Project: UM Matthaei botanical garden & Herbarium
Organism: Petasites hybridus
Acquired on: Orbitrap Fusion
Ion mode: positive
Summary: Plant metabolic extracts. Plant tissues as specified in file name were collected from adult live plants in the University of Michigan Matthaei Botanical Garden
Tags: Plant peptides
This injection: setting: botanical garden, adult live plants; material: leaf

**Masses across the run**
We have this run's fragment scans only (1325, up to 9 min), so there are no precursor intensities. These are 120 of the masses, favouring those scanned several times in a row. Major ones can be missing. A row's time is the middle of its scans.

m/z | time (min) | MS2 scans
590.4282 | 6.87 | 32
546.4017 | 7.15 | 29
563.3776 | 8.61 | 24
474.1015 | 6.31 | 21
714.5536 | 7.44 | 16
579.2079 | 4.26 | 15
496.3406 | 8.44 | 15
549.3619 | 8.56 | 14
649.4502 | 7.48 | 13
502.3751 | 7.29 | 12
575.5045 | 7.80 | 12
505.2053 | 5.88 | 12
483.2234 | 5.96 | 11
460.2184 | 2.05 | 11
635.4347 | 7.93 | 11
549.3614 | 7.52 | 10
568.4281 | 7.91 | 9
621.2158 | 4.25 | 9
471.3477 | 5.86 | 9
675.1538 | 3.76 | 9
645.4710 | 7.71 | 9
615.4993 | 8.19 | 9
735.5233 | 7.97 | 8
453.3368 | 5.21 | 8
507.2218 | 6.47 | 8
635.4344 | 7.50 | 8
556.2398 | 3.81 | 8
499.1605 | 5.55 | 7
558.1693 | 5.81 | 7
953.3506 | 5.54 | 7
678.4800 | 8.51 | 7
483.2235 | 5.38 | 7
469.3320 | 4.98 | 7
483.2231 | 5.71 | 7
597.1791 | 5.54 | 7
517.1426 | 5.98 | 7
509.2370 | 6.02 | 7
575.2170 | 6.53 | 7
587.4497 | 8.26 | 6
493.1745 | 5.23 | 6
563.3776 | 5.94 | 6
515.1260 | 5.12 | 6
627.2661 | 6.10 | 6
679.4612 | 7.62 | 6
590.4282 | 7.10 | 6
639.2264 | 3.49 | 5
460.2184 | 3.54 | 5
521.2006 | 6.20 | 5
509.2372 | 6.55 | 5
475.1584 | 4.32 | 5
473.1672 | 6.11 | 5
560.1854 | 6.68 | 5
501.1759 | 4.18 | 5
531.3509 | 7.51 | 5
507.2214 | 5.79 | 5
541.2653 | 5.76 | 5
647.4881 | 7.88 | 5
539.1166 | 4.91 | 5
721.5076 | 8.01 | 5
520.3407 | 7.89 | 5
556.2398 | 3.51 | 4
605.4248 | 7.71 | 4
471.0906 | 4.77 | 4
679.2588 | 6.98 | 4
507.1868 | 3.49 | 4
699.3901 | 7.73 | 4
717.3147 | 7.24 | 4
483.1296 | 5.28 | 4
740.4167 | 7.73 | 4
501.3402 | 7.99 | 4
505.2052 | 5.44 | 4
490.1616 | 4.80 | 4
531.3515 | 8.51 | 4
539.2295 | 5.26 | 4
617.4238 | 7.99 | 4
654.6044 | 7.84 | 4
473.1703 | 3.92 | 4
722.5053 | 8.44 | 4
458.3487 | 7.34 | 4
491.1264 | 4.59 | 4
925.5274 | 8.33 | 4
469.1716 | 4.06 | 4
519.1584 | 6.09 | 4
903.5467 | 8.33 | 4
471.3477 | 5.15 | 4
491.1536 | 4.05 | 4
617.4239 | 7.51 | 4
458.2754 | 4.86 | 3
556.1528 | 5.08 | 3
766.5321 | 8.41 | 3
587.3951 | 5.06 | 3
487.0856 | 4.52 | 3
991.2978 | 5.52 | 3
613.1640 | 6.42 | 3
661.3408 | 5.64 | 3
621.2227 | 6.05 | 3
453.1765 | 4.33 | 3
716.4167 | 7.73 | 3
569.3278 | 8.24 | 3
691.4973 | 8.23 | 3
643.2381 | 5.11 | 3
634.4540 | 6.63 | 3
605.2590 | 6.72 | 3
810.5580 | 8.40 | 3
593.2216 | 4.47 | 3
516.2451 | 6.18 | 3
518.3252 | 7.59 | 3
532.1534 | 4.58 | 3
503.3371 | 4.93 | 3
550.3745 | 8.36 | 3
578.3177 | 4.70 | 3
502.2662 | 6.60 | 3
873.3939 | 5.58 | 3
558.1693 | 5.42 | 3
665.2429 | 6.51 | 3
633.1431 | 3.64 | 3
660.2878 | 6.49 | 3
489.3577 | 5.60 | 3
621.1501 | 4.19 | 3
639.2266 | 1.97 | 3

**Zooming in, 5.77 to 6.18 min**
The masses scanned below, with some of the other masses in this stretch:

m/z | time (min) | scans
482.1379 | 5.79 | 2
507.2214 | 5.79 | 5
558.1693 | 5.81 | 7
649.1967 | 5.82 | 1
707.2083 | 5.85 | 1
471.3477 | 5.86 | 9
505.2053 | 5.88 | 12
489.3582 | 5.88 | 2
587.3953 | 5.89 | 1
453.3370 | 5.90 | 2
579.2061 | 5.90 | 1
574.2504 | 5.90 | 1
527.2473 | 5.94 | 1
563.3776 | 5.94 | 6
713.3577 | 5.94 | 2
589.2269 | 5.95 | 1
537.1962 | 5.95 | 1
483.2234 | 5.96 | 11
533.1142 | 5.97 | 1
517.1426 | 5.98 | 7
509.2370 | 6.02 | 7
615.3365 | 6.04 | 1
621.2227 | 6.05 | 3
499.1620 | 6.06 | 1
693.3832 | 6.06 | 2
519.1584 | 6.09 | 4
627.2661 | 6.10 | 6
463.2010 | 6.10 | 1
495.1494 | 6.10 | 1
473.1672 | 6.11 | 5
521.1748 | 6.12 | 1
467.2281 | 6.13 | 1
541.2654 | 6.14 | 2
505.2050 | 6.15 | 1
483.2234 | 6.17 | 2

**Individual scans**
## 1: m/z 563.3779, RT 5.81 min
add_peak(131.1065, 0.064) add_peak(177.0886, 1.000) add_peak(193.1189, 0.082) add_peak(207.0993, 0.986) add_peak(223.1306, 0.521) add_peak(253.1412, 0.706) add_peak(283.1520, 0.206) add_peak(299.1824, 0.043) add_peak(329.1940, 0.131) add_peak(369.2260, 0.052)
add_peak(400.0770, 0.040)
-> Candidate ion formulas, none certain: C27H56NaO10+, score 0.54. Top candidate: [M+Na]+ of C27H56O10. Under C27H56NaO10+: assigned ions: 329.1940 C15H30NaO6+, 299.1824 C14H28NaO5+, 131.1065 C7H15O2+. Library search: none.

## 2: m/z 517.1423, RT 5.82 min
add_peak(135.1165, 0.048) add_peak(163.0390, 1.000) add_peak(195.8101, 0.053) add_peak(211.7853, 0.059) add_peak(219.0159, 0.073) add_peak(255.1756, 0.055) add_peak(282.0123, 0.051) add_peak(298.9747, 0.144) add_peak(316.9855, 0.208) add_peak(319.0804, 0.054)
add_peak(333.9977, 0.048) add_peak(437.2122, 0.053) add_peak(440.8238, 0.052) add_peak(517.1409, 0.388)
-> Candidate ion formulas, none certain: C19H25N4O13+, score 0.30. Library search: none.

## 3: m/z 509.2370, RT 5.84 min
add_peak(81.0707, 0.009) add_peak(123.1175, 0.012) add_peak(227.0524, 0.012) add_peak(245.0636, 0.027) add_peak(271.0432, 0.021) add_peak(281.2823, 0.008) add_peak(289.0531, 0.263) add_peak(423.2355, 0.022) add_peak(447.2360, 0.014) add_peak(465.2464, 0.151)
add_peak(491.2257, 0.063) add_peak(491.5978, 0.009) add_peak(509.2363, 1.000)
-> Likely formula C24H38O10 ([M+Na]+, ion C24H38NaO10+).
Peak formulas, by exact mass: m/z 509.2363 C24H38NaO10+ (precursor) | m/z 491.2257 C24H36NaO9+ (H2O lost) | m/z 465.2464 C23H38NaO8+ (CO2 lost) | m/z 447.2360 C23H36NaO7+ (CH2O3 lost) | m/z 423.2355 C21H36NaO7+ (C3H2O3 lost) | m/z 289.0531 C9H14NaO9+ | m/z 271.0432 C9H12NaO8+ | m/z 245.0636 C8H14NaO7+ | m/z 227.0524 C8H12NaO6+ | m/z 123.1175 C9H15+

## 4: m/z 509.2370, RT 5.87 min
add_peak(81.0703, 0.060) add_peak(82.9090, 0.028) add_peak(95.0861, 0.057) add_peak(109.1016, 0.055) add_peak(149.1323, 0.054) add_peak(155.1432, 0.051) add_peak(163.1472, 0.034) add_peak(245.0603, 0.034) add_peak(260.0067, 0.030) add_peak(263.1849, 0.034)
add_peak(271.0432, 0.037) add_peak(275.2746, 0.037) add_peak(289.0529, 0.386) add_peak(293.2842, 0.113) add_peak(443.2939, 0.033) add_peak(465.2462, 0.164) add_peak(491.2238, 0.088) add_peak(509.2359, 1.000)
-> Likely formula C24H38O10 ([M+Na]+, ion C24H38NaO10+).
Peak formulas, by exact mass: m/z 509.2359 C24H38NaO10+ (precursor) | m/z 465.2462 C23H38NaO8+ (CO2 lost) | m/z 293.2842 C20H37O+ | m/z 289.0529 C9H14NaO9+ | m/z 275.2746 C20H35+ | m/z 271.0432 C9H12NaO8+ | m/z 263.1849 C13H27O5+ | m/z 245.0603 C17H9O2+ | m/z 155.1432 C10H19O+ | m/z 149.1323 C11H17+ | m/z 109.1016 C8H13+ | m/z 95.0861 C7H11+ | m/z 81.0703 C6H9+

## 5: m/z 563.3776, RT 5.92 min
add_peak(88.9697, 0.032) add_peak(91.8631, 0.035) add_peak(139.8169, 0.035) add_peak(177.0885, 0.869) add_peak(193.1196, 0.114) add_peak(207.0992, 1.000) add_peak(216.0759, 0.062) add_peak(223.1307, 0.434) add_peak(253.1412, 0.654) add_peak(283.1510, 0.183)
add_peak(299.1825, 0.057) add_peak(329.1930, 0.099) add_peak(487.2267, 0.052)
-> Candidate ion formulas, none certain: C27H56NaO10+, score 0.67. Top candidate: [M+Na]+ of C27H56O10. Under C27H56NaO10+: peaks explained: 329.1930 C15H30NaO6+, 299.1825 C14H28NaO5+. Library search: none.

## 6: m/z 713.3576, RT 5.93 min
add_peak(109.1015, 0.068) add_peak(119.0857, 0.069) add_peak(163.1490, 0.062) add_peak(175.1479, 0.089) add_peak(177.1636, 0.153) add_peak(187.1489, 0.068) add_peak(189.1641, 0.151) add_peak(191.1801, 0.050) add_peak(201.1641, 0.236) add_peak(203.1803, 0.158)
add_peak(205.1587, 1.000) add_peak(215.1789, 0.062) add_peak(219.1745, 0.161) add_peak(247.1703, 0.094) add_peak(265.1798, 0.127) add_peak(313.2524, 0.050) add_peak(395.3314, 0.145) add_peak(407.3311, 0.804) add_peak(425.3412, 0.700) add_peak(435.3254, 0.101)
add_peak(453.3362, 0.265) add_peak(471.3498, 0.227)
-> Likely formula C36H56O12S ([M+H]+, ion C36H57O12S+).
Peak formulas, by exact mass: m/z 471.3498 C27H51O4S+ | m/z 453.3362 C30H45O3+ | m/z 435.3254 C30H43O2+ | m/z 425.3412 C29H45O2+ | m/z 407.3311 C29H43O+ | m/z 395.3314 C28H43O+ | m/z 313.2524 C22H33O+ | m/z 265.1798 C16H25O3+ | m/z 247.1703 C16H23O2+ | m/z 219.1745 C15H23O+ | m/z 215.1789 C16H23+ | m/z 205.1587 C14H21O+ | m/z 203.1803 C15H23+ | m/z 201.1641 C15H21+ | m/z 191.1801 C14H23+ | m/z 189.1641 C14H21+ | m/z 187.1489 C14H19+ | m/z 177.1636 C13H21+ | m/z 175.1479 C13H19+ | m/z 163.1490 C12H19+ | m/z 119.0857 C9H11+ | m/z 109.1015 C8H13+

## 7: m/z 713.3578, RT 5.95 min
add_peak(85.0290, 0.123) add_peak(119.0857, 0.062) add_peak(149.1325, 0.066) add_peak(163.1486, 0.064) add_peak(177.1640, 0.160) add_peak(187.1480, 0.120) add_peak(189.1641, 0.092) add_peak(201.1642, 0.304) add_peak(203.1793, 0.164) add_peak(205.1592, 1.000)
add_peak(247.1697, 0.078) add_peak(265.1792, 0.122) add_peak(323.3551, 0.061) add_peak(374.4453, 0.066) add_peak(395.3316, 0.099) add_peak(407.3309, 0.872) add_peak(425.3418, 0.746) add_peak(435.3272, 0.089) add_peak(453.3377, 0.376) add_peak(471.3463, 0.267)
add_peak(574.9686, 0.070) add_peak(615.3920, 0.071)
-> Likely formula C36H56O12S ([M+H]+, ion C36H57O12S+).
Peak formulas, by exact mass: m/z 615.3920 C36H55O8+ (H2O4S lost) | m/z 471.3463 C30H47O4+ | m/z 453.3377 C30H45O3+ | m/z 435.3272 C30H43O2+ | m/z 425.3418 C29H45O2+ | m/z 407.3309 C29H43O+ | m/z 395.3316 C28H43O+ | m/z 247.1697 C16H23O2+ | m/z 205.1592 C14H21O+ | m/z 203.1793 C15H23+ | m/z 201.1642 C15H21+ | m/z 189.1641 C14H21+ | m/z 187.1480 C14H19+ | m/z 177.1640 C13H21+ | m/z 163.1486 C12H19+ | m/z 149.1325 C11H17+ | m/z 119.0857 C9H11+ | m/z 85.0290 C4H5O2+

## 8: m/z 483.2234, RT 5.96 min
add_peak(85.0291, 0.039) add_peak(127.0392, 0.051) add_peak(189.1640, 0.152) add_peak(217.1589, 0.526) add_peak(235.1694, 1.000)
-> The ion is C24H35O10+. Class: Prenol lipids.
Peak formulas, by exact mass: m/z 235.1694 C15H23O2+ | m/z 217.1589 C15H21O+ | m/z 189.1640 C14H21+ | m/z 127.0392 C6H7O3+

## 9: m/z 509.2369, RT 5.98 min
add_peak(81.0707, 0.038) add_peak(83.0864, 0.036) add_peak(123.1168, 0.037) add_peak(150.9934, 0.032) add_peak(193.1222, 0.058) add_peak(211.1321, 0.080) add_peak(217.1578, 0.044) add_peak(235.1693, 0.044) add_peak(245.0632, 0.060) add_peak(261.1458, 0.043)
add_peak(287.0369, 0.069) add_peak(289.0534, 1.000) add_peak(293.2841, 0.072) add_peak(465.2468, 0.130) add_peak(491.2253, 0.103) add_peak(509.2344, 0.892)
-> Likely formula C24H38O10 ([M+Na]+, ion C24H38NaO10+).
Peak formulas, by exact mass: m/z 509.2344 C24H38NaO10+ (precursor) | m/z 491.2253 C24H36NaO9+ (H2O lost) | m/z 465.2468 C23H38NaO8+ (CO2 lost) | m/z 293.2841 C20H37O+ | m/z 289.0534 C9H14NaO9+ | m/z 287.0369 C9H12NaO9+ | m/z 261.1458 C14H22NaO3+ | m/z 245.0632 C8H14NaO7+ | m/z 235.1693 C15H23O2+ | m/z 193.1222 C12H17O2+

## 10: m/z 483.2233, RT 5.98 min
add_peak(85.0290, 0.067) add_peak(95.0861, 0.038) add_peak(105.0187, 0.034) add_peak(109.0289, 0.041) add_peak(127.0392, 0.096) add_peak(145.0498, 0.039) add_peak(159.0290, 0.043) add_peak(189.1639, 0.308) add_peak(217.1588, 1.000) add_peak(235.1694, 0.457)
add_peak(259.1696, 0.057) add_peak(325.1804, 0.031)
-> The ion is C24H35O10+. Class: Prenol lipids.
Peak formulas, by exact mass: m/z 259.1696 C17H23O2+ | m/z 235.1694 C15H23O2+ | m/z 217.1588 C15H21O+ | m/z 189.1639 C14H21+ | m/z 159.0290 C6H7O5+ | m/z 127.0392 C6H7O3+ | m/z 109.0289 C6H5O2+ | m/z 85.0290 C4H5O2+

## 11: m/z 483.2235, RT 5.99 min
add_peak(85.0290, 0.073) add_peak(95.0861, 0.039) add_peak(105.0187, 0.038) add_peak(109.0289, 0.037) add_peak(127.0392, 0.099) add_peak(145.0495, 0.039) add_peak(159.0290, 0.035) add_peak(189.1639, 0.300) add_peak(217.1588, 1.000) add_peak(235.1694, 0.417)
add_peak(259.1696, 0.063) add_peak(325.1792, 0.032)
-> Likely formula C24H34O10 ([M+H]+, ion C24H35O10+). Class: Prenol lipids.
Peak formulas, by exact mass: m/z 259.1696 C17H23O2+ | m/z 235.1694 C15H23O2+ | m/z 217.1588 C15H21O+ | m/z 189.1639 C14H21+ | m/z 127.0392 C6H7O3+ | m/z 85.0290 C4H5O2+

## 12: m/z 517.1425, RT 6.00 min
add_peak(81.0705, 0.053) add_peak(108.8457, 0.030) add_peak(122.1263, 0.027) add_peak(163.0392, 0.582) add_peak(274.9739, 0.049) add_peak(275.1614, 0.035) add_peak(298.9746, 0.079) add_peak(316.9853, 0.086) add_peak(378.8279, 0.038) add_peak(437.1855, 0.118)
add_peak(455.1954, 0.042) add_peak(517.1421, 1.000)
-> Neutral losses: SO3 to 437.1855. Small ions: 81.0705 C6H9+. No confident formula. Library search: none.

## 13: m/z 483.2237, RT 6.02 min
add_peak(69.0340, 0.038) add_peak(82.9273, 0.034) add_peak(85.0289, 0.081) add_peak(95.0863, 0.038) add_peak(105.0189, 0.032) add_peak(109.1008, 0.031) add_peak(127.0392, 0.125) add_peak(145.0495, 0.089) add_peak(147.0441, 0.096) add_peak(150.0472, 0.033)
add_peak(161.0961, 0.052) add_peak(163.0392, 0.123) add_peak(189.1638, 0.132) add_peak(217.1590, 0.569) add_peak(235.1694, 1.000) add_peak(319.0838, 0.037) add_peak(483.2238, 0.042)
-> Likely formula C24H34O10 ([M+H]+, ion C24H35O10+). Class: Prenol lipids.
Peak formulas, by exact mass: m/z 483.2238 C24H35O10+ (precursor) | m/z 235.1694 C15H23O2+ | m/z 217.1590 C15H21O+ | m/z 189.1638 C14H21+ | m/z 163.0392 C9H7O3+ | m/z 161.0961 C11H13O+ | m/z 147.0441 C9H7O2+ | m/z 145.0495 C6H9O4+ | m/z 127.0392 C6H7O3+ | m/z 85.0289 C4H5O2+

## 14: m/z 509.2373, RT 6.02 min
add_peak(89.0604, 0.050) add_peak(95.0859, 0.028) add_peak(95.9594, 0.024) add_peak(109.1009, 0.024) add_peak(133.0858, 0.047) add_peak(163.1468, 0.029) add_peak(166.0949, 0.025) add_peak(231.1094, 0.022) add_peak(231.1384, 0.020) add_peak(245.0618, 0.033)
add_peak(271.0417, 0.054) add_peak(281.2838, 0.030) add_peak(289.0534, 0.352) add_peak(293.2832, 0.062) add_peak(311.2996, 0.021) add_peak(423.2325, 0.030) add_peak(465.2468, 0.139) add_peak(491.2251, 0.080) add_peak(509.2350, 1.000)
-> Likely formula C24H38O10 ([M+Na]+, ion C24H38NaO10+).
Peak formulas, by exact mass: m/z 509.2350 C24H38NaO10+ (precursor) | m/z 491.2251 C24H36NaO9+ (H2O lost) | m/z 465.2468 C23H38NaO8+ (CO2 lost) | m/z 289.0534 C9H14NaO9+ | m/z 231.1384 C15H19O2+ | m/z 133.0858 C6H13O3+ | m/z 109.1009 C8H13+ | m/z 95.0859 C7H11+ | m/z 89.0604 C4H9O2+

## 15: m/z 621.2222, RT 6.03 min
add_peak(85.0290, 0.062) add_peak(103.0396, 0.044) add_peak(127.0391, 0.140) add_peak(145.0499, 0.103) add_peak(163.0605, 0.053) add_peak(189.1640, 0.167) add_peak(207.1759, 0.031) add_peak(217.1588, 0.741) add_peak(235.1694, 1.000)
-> Ion formula probably C27H41O14S+.
Peak formulas, by exact mass: m/z 235.1694 C15H23O2+ | m/z 217.1588 C15H21O+ | m/z 189.1640 C14H21+ | m/z 163.0605 C6H11O5+ | m/z 145.0499 C6H9O4+ | m/z 127.0391 C6H7O3+ | m/z 103.0396 C4H7O3+ | m/z 85.0290 C4H5O2+

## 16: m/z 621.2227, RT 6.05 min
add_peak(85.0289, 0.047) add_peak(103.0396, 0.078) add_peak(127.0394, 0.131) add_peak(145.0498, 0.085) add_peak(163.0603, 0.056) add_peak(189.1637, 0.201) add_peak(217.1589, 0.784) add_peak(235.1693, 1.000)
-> Ion formula probably C27H41O14S+.
Peak formulas, by exact mass: m/z 235.1693 C15H23O2+ | m/z 217.1589 C15H21O+ | m/z 189.1637 C14H21+ | m/z 163.0603 C6H11O5+ | m/z 145.0498 C6H9O4+ | m/z 127.0394 C6H7O3+ | m/z 103.0396 C4H7O3+ | m/z 85.0289 C4H5O2+

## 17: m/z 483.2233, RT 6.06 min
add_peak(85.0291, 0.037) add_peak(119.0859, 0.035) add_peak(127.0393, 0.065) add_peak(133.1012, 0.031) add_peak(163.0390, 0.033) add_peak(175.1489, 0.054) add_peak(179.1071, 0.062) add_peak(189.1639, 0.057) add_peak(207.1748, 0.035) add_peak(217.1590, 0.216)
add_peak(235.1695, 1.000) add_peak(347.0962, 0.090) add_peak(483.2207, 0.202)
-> Likely formula C24H34O10 ([M+H]+, ion C24H35O10+). Class: Prenol lipids.
Peak formulas, by exact mass: m/z 483.2207 C24H35O10+ (precursor) | m/z 235.1695 C15H23O2+ | m/z 217.1590 C15H21O+ | m/z 189.1639 C14H21+ | m/z 179.1071 C11H15O2+ | m/z 175.1489 C13H19+ | m/z 127.0393 C6H7O3+

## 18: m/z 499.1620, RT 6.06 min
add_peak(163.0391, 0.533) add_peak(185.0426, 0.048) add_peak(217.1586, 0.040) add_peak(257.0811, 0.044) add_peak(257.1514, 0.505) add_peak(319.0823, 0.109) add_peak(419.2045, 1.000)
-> Ion formula probably C21H32NaO10S+.
Peak formulas, by exact mass: m/z 419.2045 C21H32NaO7+ (SO3 lost) | m/z 319.0823 C11H20NaO7S+ | m/z 257.1514 C15H22NaO2+ | m/z 257.0811 C15H13O4+ | m/z 163.0391 C9H7O3+

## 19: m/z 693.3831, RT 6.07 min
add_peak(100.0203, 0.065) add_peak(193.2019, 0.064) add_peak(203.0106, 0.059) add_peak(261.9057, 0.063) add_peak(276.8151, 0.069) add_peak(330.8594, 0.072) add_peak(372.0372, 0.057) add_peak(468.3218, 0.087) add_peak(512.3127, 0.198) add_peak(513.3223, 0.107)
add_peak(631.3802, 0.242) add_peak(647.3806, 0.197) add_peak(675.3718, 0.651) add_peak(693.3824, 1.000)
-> Likely formula C35H58O12 ([M+Na]+, ion C35H58NaO12+).
Peak formulas, by exact mass: m/z 693.3824 C35H58NaO12+ (precursor) | m/z 675.3718 C35H56NaO11+ (H2O lost) | m/z 512.3127 C29H45NaO6+• | m/z 468.3218 C28H45NaO4+•

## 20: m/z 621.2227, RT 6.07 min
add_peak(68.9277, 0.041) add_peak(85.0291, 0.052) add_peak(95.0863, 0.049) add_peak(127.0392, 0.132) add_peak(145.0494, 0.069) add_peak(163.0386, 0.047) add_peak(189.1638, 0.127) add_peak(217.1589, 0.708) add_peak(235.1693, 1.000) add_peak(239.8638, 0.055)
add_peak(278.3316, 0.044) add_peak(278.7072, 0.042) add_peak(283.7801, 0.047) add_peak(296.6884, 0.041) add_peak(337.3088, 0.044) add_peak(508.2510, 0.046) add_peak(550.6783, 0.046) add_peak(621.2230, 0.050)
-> Ion formula probably C27H41O14S+.
Peak formulas, by exact mass: m/z 621.2230 C27H41O14S+ (precursor) | m/z 235.1693 C15H23O2+ | m/z 217.1589 C15H21O+ | m/z 189.1638 C14H21+ | m/z 163.0386 C9H7O3+ | m/z 145.0494 C6H9O4+ | m/z 127.0392 C6H7O3+ | m/z 95.0863 C7H11+ | m/z 85.0291 C4H5O2+

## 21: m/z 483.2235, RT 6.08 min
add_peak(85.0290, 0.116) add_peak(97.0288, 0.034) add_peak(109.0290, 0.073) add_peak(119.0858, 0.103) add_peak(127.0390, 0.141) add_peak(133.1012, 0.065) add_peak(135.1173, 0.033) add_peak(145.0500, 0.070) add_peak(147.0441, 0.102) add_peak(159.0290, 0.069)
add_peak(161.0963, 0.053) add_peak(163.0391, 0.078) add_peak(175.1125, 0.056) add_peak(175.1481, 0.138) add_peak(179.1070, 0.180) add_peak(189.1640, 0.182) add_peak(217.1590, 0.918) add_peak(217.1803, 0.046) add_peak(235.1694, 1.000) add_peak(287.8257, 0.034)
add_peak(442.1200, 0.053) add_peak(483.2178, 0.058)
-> Likely formula C24H34O10 ([M+H]+, ion C24H35O10+).
Peak formulas, by exact mass: m/z 483.2178 C24H35O10+ (precursor) | m/z 235.1694 C15H23O2+ | m/z 217.1803 C12H25O3+ | m/z 217.1590 C15H21O+ | m/z 189.1640 C14H21+ | m/z 179.1070 C11H15O2+ | m/z 175.1481 C13H19+ | m/z 175.1125 C12H15O+ | m/z 163.0391 C9H7O3+ | m/z 161.0963 C11H13O+ | m/z 159.0290 C6H7O5+ | m/z 147.0441 C9H7O2+ | m/z 145.0500 C6H9O4+ | m/z 133.1012 C10H13+ | m/z 127.0390 C6H7O3+ | m/z 119.0858 C9H11+ | m/z 109.0290 C6H5O2+ | m/z 85.0290 C4H5O2+

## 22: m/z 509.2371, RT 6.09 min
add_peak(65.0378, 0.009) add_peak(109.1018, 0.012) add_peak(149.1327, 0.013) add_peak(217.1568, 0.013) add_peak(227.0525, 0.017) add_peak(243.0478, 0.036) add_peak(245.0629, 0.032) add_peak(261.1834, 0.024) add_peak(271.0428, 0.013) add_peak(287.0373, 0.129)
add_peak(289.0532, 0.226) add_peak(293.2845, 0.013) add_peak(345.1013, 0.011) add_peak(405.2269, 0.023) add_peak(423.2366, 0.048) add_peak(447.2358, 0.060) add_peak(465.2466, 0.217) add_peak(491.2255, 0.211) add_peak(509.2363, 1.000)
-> Likely formula C24H38O10 ([M+Na]+, ion C24H38NaO10+).
Peak formulas, by exact mass: m/z 509.2363 C24H38NaO10+ (precursor) | m/z 491.2255 C24H36NaO9+ (H2O lost) | m/z 465.2466 C23H38NaO8+ (CO2 lost) | m/z 447.2358 C23H36NaO7+ (CH2O3 lost) | m/z 423.2366 C21H36NaO7+ (C3H2O3 lost) | m/z 293.2845 C20H37O+ | m/z 289.0532 C9H14NaO9+ | m/z 287.0373 C9H12NaO9+ | m/z 271.0428 C9H12NaO8+ | m/z 261.1834 C15H26NaO2+ | m/z 245.0629 C8H14NaO7+ | m/z 243.0478 C8H12NaO7+ | m/z 227.0525 C8H12NaO6+ | m/z 217.1568 C13H22NaO+ | m/z 149.1327 C11H17+ | m/z 109.1018 C8H13+

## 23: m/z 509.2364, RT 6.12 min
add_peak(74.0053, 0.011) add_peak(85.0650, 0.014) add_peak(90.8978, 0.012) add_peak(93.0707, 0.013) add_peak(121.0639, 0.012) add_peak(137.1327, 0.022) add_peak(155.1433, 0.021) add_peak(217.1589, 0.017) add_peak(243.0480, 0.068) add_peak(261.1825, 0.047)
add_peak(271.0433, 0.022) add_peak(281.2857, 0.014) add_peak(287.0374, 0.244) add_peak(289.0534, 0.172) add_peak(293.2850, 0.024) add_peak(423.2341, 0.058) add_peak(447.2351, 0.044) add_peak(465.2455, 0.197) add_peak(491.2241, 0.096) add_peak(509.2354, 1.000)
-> Likely formula C24H38O10 ([M+Na]+, ion C24H38NaO10+).
Peak formulas, by exact mass: m/z 509.2354 C24H38NaO10+ (precursor) | m/z 465.2455 C23H38NaO8+ (CO2 lost) | m/z 447.2351 C23H36NaO7+ (CH2O3 lost) | m/z 293.2850 C20H37O+ | m/z 289.0534 C9H14NaO9+ | m/z 287.0374 C9H12NaO9+ | m/z 271.0433 C9H12NaO8+ | m/z 261.1825 C15H26NaO2+ | m/z 243.0480 C8H12NaO7+ | m/z 217.1589 C15H21O+ | m/z 155.1433 C10H19O+ | m/z 137.1327 C10H17+ | m/z 93.0707 C7H9+ | m/z 85.0650 C5H9O+

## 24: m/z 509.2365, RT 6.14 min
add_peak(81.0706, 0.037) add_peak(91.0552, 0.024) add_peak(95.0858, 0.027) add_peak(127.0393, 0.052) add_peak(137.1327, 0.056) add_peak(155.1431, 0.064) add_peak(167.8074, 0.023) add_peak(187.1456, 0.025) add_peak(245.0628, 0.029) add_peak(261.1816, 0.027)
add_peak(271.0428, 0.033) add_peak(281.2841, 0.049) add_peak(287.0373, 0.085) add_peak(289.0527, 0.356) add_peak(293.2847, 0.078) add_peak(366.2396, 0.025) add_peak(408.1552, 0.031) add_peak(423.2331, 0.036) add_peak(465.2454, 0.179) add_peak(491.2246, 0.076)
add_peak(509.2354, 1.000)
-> Likely formula C24H38O10 ([M+Na]+, ion C24H38NaO10+).
Peak formulas, by exact mass: m/z 509.2354 C24H38NaO10+ (precursor) | m/z 491.2246 C24H36NaO9+ (H2O lost) | m/z 465.2454 C23H38NaO8+ (CO2 lost) | m/z 293.2847 C20H37O+ | m/z 289.0527 C9H14NaO9+ | m/z 287.0373 C9H12NaO9+ | m/z 271.0428 C9H12NaO8+ | m/z 245.0628 C8H14NaO7+ | m/z 155.1431 C10H19O+ | m/z 137.1327 C10H17+ | m/z 127.0393 C6H7O3+ | m/z 95.0858 C7H11+ | m/z 91.0552 C7H7+ | m/z 81.0706 C6H9+

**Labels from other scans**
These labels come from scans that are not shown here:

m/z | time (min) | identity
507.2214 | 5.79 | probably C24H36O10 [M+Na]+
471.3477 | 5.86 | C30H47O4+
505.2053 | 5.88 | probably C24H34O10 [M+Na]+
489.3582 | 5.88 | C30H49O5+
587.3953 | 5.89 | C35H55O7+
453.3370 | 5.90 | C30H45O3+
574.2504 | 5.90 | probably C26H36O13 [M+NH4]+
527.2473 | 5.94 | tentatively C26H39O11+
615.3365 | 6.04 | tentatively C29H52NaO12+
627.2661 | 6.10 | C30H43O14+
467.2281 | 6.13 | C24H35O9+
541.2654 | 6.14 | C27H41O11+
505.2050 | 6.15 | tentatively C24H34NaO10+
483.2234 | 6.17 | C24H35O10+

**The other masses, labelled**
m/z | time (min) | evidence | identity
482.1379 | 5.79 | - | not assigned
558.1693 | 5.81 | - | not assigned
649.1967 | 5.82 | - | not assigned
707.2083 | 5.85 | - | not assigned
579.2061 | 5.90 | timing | probably [M+Na]+ of the molecule that gives 574.2504 (C26H36O13)
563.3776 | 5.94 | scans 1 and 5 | not assigned
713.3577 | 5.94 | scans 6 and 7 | probably C36H56O12S [M+H]+
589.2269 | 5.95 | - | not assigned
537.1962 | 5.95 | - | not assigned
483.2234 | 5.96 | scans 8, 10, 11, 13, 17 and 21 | probably C24H34O10 [M+H]+
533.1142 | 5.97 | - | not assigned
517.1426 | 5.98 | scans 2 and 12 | not assigned
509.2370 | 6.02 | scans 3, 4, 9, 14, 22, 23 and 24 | probably C24H38O10 [M+Na]+
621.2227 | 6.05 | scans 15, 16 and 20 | tentatively C27H41O14S+
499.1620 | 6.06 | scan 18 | tentatively C21H32NaO10S+
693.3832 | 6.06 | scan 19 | probably C35H58O12 [M+Na]+
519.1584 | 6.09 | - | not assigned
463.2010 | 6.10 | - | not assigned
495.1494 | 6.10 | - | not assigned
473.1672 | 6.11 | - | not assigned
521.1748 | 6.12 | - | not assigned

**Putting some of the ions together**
- At 5.90 min, 2 masses probably come from one molecule, C26H36O13: 574.2504 [M+NH4]+ and 579.2061 [M+Na]+.